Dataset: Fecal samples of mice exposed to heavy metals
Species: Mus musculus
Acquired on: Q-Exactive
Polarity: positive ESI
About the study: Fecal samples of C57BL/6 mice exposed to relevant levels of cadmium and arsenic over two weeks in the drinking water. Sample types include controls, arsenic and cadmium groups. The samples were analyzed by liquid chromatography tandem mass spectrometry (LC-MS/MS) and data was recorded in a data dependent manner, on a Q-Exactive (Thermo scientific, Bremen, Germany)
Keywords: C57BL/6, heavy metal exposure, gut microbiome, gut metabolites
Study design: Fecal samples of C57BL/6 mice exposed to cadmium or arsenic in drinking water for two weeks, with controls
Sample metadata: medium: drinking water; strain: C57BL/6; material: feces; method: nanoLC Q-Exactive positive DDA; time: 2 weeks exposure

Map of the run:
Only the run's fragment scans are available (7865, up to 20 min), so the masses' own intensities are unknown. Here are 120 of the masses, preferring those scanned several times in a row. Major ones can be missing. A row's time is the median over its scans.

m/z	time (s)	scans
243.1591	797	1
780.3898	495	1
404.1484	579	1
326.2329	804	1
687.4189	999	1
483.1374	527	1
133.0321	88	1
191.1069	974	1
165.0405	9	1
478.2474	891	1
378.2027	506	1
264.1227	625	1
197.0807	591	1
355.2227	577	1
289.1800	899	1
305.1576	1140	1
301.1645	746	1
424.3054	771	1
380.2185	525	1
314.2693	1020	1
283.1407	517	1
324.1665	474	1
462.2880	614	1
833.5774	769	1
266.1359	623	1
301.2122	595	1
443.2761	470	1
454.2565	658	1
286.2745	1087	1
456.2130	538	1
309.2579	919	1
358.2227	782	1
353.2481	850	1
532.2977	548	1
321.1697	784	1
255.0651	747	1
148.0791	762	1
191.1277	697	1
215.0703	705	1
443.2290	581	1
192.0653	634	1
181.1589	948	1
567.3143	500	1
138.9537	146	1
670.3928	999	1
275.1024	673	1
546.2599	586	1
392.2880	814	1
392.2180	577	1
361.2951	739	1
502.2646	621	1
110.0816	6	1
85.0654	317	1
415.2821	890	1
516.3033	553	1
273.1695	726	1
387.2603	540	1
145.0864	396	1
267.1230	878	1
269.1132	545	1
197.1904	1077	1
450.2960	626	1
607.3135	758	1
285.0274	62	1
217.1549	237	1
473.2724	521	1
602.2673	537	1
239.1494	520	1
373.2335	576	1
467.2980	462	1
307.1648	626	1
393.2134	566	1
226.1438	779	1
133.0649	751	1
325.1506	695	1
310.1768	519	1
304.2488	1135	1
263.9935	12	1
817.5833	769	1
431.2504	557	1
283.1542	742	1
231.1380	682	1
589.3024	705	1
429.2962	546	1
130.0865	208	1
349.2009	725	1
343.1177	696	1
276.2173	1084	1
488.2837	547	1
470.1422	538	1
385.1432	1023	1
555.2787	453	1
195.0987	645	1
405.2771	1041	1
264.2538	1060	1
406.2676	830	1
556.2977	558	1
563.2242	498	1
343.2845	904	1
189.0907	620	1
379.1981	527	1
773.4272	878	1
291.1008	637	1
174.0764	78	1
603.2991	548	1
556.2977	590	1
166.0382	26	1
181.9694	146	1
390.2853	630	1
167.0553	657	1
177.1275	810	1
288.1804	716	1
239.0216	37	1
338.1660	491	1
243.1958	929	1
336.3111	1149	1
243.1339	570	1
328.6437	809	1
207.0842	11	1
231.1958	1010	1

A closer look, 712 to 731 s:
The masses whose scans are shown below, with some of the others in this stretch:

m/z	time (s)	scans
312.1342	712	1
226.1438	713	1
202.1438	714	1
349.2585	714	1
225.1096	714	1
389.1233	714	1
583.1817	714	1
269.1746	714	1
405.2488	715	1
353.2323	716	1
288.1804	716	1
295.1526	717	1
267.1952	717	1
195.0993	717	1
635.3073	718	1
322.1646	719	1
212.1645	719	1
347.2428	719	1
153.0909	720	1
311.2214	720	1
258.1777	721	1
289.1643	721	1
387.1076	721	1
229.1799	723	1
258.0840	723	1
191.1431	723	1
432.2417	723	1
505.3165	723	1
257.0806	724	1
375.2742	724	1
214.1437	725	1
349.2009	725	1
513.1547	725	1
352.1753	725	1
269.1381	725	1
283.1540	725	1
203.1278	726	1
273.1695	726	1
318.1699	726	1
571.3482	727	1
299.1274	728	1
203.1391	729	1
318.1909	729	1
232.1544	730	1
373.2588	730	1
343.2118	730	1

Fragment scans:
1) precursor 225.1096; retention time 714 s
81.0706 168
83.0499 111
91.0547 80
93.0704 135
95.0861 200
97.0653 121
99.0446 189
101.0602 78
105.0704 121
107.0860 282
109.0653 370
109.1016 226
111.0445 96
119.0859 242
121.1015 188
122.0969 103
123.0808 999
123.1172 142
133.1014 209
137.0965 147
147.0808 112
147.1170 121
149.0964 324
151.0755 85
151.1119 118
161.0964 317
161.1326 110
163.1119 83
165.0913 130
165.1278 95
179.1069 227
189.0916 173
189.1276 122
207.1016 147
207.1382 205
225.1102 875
Ion formula probably C10H18NaO4+. A better scan would help confirm this. Confidence 0.76.

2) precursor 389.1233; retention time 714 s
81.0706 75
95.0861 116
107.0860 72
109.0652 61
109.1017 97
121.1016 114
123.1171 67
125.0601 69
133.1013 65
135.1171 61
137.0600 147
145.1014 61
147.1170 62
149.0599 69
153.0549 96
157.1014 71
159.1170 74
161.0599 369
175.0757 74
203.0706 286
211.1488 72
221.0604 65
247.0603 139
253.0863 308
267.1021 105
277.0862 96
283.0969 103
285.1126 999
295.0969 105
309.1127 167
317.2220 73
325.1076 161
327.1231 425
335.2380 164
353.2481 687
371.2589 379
Mass differences fit CH2O2 + H2O to 325.1076. Ion C20H21O8+, likely [M+H]+ of C20H20O8; structure open. Confidence 0.85.
Candidates for C20H20O8 [M+H]+, with the chance of each:
  11% COc1cc(C2OC(O)C3C(c4ccc(O)c(OC)c4)OC(=O)C23)ccc1O
  89% not listed

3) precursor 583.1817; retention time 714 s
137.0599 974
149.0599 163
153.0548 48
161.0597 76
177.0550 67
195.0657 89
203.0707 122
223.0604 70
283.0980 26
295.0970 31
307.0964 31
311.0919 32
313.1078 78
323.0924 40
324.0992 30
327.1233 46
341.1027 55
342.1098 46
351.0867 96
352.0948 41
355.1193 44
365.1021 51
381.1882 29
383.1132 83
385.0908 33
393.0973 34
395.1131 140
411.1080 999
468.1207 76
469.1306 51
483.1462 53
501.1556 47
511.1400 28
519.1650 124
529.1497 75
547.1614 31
Ion C30H31O12+, likely [M+H]+ of C30H30O12; structure open. A better scan would help confirm this. Confidence 0.84.

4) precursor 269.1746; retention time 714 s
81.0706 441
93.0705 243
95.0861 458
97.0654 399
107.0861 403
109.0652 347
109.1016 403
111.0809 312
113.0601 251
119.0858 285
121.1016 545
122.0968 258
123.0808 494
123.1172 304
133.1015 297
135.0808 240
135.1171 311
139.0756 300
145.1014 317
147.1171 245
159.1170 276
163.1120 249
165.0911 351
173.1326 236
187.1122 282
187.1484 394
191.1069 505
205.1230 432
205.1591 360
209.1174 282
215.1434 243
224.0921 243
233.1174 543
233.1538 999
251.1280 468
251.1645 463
Mass differences fit H2O to 251.1645, 2 H2O to 233.1538, CH2O2 + H2O to 205.1591, C6H10O4 to 123.1172. Fragment formulas: 233.1538 C15H21O2+, 191.1069 C12H15O2+, 121.1016 C9H13+. Ion C15H25O4+, likely [M+H]+ of C15H24O4; structure open. Confidence 0.84.

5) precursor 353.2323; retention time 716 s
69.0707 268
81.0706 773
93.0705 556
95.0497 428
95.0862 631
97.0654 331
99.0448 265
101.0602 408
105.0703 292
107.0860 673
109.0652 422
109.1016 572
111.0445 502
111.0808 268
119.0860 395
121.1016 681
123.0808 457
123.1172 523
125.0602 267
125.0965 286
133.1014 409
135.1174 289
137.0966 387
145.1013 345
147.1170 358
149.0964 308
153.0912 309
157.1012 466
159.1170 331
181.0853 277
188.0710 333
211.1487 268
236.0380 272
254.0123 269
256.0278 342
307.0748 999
Peaks explained: 121.1016 C9H13+, 107.0860 C8H11+, 95.0862 C7H11+, 81.0706 C6H9+. Ion formula probably C20H33O5+. Confidence 0.80.

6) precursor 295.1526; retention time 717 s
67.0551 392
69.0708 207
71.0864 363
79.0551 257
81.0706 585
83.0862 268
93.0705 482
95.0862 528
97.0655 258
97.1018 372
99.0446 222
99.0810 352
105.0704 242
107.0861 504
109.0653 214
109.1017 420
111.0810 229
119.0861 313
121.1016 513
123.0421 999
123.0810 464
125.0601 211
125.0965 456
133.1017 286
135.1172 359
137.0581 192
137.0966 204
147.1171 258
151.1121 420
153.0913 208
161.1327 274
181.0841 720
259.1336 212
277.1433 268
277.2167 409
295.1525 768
Mass differences fit H2O to 277.1433. Ion formula probably C14H24NaO5+. Another ion of the same compound would help confirm this. Confidence 0.77.

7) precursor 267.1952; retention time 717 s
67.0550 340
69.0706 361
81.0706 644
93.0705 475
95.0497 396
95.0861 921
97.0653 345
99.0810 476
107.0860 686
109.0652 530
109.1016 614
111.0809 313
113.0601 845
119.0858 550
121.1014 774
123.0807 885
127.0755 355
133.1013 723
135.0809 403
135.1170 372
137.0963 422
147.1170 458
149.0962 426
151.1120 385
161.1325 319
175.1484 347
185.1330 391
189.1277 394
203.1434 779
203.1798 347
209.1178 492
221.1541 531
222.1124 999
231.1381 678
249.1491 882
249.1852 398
Mass differences fit H2O to 249.1852, C2H6O to 221.1541, CH2O2 + H2O to 203.1798. Ion C16H27O3+, likely [M+H]+ of C16H26O3; structure open. Confidence 0.86.

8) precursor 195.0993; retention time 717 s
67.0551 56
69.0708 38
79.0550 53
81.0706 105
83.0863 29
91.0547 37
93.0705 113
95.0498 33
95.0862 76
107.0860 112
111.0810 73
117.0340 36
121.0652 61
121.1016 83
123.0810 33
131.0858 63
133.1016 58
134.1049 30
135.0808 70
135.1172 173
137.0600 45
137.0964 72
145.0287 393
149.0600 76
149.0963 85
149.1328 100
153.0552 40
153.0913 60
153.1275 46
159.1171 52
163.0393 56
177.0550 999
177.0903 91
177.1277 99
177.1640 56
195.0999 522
Ion formula C9H16NaO3+; adduct and structure open. Another ion of the same compound would help confirm this. Much of the strong signal is not assigned to this ion.

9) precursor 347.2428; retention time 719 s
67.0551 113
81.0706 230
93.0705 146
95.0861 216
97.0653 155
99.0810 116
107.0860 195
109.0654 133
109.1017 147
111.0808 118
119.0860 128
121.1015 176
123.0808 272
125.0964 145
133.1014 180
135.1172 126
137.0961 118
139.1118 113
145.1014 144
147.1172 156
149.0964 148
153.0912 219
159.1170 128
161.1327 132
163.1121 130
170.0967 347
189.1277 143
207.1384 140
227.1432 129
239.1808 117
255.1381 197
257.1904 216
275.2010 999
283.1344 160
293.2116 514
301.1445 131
Mass differences fit 3 H2O to 293.2116. Ion C18H35O6+, likely [M+H]+ of C18H34O6; structure open. A better scan would help confirm this. Confidence 0.84.

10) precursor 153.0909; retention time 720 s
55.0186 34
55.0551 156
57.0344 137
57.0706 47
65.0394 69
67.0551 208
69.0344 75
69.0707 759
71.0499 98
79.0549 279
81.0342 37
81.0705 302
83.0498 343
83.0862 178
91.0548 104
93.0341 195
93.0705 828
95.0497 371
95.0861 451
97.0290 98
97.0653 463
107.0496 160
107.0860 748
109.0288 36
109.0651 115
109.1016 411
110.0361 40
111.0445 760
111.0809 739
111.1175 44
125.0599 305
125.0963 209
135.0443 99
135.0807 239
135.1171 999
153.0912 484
Mass differences fit C2H2O to 111.0809, C3H6 to 111.0445, CH2O2 to 107.0860, C2H4O2 to 93.0705. Ion formula C9H13O2+; adduct and structure open. Confidence 1.00.

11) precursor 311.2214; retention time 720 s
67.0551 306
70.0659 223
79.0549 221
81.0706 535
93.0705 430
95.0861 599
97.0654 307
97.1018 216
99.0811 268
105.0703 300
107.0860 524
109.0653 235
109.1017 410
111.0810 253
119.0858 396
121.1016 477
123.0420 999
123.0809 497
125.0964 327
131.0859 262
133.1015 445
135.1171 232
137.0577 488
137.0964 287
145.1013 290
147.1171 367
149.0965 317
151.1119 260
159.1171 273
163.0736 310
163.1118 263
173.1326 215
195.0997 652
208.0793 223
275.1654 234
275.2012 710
Mass differences fit 2 H2O to 275.2012. Fragments with one fitting formula: 133.1015 C10H13+, 121.1016 C9H13+, 107.0860 C8H11+, 95.0861 C7H11+, 81.0706 C6H9+. No formula scored well. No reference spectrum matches.

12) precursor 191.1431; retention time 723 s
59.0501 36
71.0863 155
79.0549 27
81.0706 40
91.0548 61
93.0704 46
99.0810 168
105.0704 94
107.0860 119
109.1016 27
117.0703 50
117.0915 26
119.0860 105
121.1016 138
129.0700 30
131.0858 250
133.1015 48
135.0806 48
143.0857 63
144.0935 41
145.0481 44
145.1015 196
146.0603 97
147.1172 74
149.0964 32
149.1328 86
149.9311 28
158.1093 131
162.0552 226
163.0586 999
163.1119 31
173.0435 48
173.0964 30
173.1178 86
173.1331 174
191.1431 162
Mass differences fit H2O to 173.1331, C2H6O to 145.1015. Ion formula C13H19O+; adduct and structure open. Confidence 0.99.

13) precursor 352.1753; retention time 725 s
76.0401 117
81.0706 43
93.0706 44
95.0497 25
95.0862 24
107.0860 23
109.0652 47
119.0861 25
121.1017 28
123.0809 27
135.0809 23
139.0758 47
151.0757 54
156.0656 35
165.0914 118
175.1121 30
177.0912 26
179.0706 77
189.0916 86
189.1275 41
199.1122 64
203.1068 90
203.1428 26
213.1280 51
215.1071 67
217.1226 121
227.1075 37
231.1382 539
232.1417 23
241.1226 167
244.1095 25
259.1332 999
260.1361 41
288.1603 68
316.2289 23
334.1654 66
Ion C18H26NO6+, likely [M+H]+ of C18H25NO6; structure open. Confidence 0.96. Likely class: Carboxylic acids and derivatives.
Candidates for C18H25NO6 [M+H]+, with the chance of each:
  13% CC1=C(C)C(=O)C(CCC(C)(O)CCC(=O)NCC(=O)O)=C(C)C1=O (in silico)
  87% not listed

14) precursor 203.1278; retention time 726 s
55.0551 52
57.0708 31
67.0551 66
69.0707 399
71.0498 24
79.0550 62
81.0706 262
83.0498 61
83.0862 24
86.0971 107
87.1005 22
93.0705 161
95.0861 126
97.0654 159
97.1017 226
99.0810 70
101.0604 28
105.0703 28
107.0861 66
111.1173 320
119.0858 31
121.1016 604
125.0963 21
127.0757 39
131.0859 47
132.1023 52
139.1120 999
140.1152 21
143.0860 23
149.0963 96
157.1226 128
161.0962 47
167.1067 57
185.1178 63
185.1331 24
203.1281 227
Assigned ions: 139.1120 C9H15O+, 121.1016 C9H13+, 111.1173 C8H15+, 97.1017 C7H13+, 81.0706 C6H9+, 69.0707 C5H9+. [M+H]+, C10H18O4, O=C(O)CCCCCCCCC(=O)O, Sebacic acid [level 2] Lipid shorthand: FA 10:1;O2. Belongs to Fatty Acyls.

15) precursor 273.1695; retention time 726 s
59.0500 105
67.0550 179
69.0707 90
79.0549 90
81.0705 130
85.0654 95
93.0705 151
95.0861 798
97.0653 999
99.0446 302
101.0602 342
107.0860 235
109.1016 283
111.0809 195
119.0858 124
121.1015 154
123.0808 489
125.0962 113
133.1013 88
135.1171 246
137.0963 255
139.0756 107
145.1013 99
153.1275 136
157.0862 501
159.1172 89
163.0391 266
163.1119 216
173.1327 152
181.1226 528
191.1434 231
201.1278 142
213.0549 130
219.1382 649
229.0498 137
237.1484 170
Ion formula C14H25O5+; adduct and structure open. Confidence 0.93.

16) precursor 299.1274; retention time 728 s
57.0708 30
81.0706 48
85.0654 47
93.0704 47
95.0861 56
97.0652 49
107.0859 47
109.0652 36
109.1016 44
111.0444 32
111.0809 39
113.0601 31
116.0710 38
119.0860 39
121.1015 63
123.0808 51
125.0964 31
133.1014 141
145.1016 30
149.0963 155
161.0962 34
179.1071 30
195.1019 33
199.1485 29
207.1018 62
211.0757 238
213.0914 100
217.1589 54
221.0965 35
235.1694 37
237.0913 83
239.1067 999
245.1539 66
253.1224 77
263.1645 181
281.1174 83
Assigned ions: 239.1067 C16H15O2+, 211.0757 C14H11O2+. Ion C18H19O4+, likely [M+H]+ of C18H18O4; structure open. Confidence 0.80.

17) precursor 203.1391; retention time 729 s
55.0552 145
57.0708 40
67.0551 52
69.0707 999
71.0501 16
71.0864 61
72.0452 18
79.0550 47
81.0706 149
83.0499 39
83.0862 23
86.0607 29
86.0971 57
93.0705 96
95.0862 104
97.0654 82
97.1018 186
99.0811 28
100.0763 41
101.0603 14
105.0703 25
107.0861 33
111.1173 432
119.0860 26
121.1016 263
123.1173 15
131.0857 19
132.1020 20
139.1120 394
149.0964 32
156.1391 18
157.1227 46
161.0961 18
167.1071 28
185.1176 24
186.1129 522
Ion formula C9H19N2O3+; adduct and structure open. Confidence 0.93.

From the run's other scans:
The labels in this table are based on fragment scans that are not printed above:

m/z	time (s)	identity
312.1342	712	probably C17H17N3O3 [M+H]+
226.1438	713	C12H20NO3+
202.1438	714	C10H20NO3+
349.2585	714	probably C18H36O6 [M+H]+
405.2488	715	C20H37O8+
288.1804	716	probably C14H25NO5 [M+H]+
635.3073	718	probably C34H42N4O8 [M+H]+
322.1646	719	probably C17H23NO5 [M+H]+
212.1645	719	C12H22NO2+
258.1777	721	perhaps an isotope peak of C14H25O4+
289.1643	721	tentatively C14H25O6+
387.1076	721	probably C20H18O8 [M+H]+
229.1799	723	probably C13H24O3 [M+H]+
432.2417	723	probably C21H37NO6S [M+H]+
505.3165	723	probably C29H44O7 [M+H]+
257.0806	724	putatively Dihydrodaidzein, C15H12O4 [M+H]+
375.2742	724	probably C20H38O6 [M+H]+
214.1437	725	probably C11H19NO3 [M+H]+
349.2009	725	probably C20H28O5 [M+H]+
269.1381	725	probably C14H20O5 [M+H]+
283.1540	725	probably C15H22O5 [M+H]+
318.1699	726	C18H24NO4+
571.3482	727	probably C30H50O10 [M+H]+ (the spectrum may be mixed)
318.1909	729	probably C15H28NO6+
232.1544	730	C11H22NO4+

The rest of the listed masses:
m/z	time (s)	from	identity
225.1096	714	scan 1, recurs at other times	tentatively C10H18NaO4+ (perhaps background, or a peak's tail)
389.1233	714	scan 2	probably C20H20O8 [M+H]+
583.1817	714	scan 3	probably C30H30O12 [M+H]+
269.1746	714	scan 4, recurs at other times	probably C15H24O4 [M+H]+ (perhaps background, or a peak's tail)
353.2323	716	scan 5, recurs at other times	tentatively C20H33O5+ (perhaps background, or a peak's tail)
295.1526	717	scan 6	tentatively C14H24NaO5+
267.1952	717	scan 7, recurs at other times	probably C16H26O3 [M+H]+ (perhaps background, or a peak's tail)
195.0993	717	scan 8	probably C9H16NaO3+ (the spectrum may be mixed)
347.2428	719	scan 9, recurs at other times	probably C18H34O6 [M+H]+ (perhaps background, or a peak's tail)
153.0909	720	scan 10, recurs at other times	C9H13O2+ (perhaps background, or a peak's tail)
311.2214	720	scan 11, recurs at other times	not assigned (perhaps background, or a peak's tail)
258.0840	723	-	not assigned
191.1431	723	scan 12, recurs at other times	C13H19O+ (perhaps background, or a peak's tail)
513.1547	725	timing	probably [2M+H]+ of the molecule that gives 257.0806 (putatively Dihydrodaidzein)
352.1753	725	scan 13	probably C18H25NO6 [M+H]+
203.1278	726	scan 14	putatively Sebacic acid, C10H18O4 [M+H]+
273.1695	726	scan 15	C14H25O5+
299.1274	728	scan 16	probably C18H18O4 [M+H]+
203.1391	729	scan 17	C9H19N2O3+
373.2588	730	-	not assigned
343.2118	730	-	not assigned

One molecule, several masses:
- At 724 s, 2 masses probably come from one molecule, putatively Dihydrodaidzein (C15H12O4): 257.0806 [M+H]+ and 513.1547 [2M+H]+.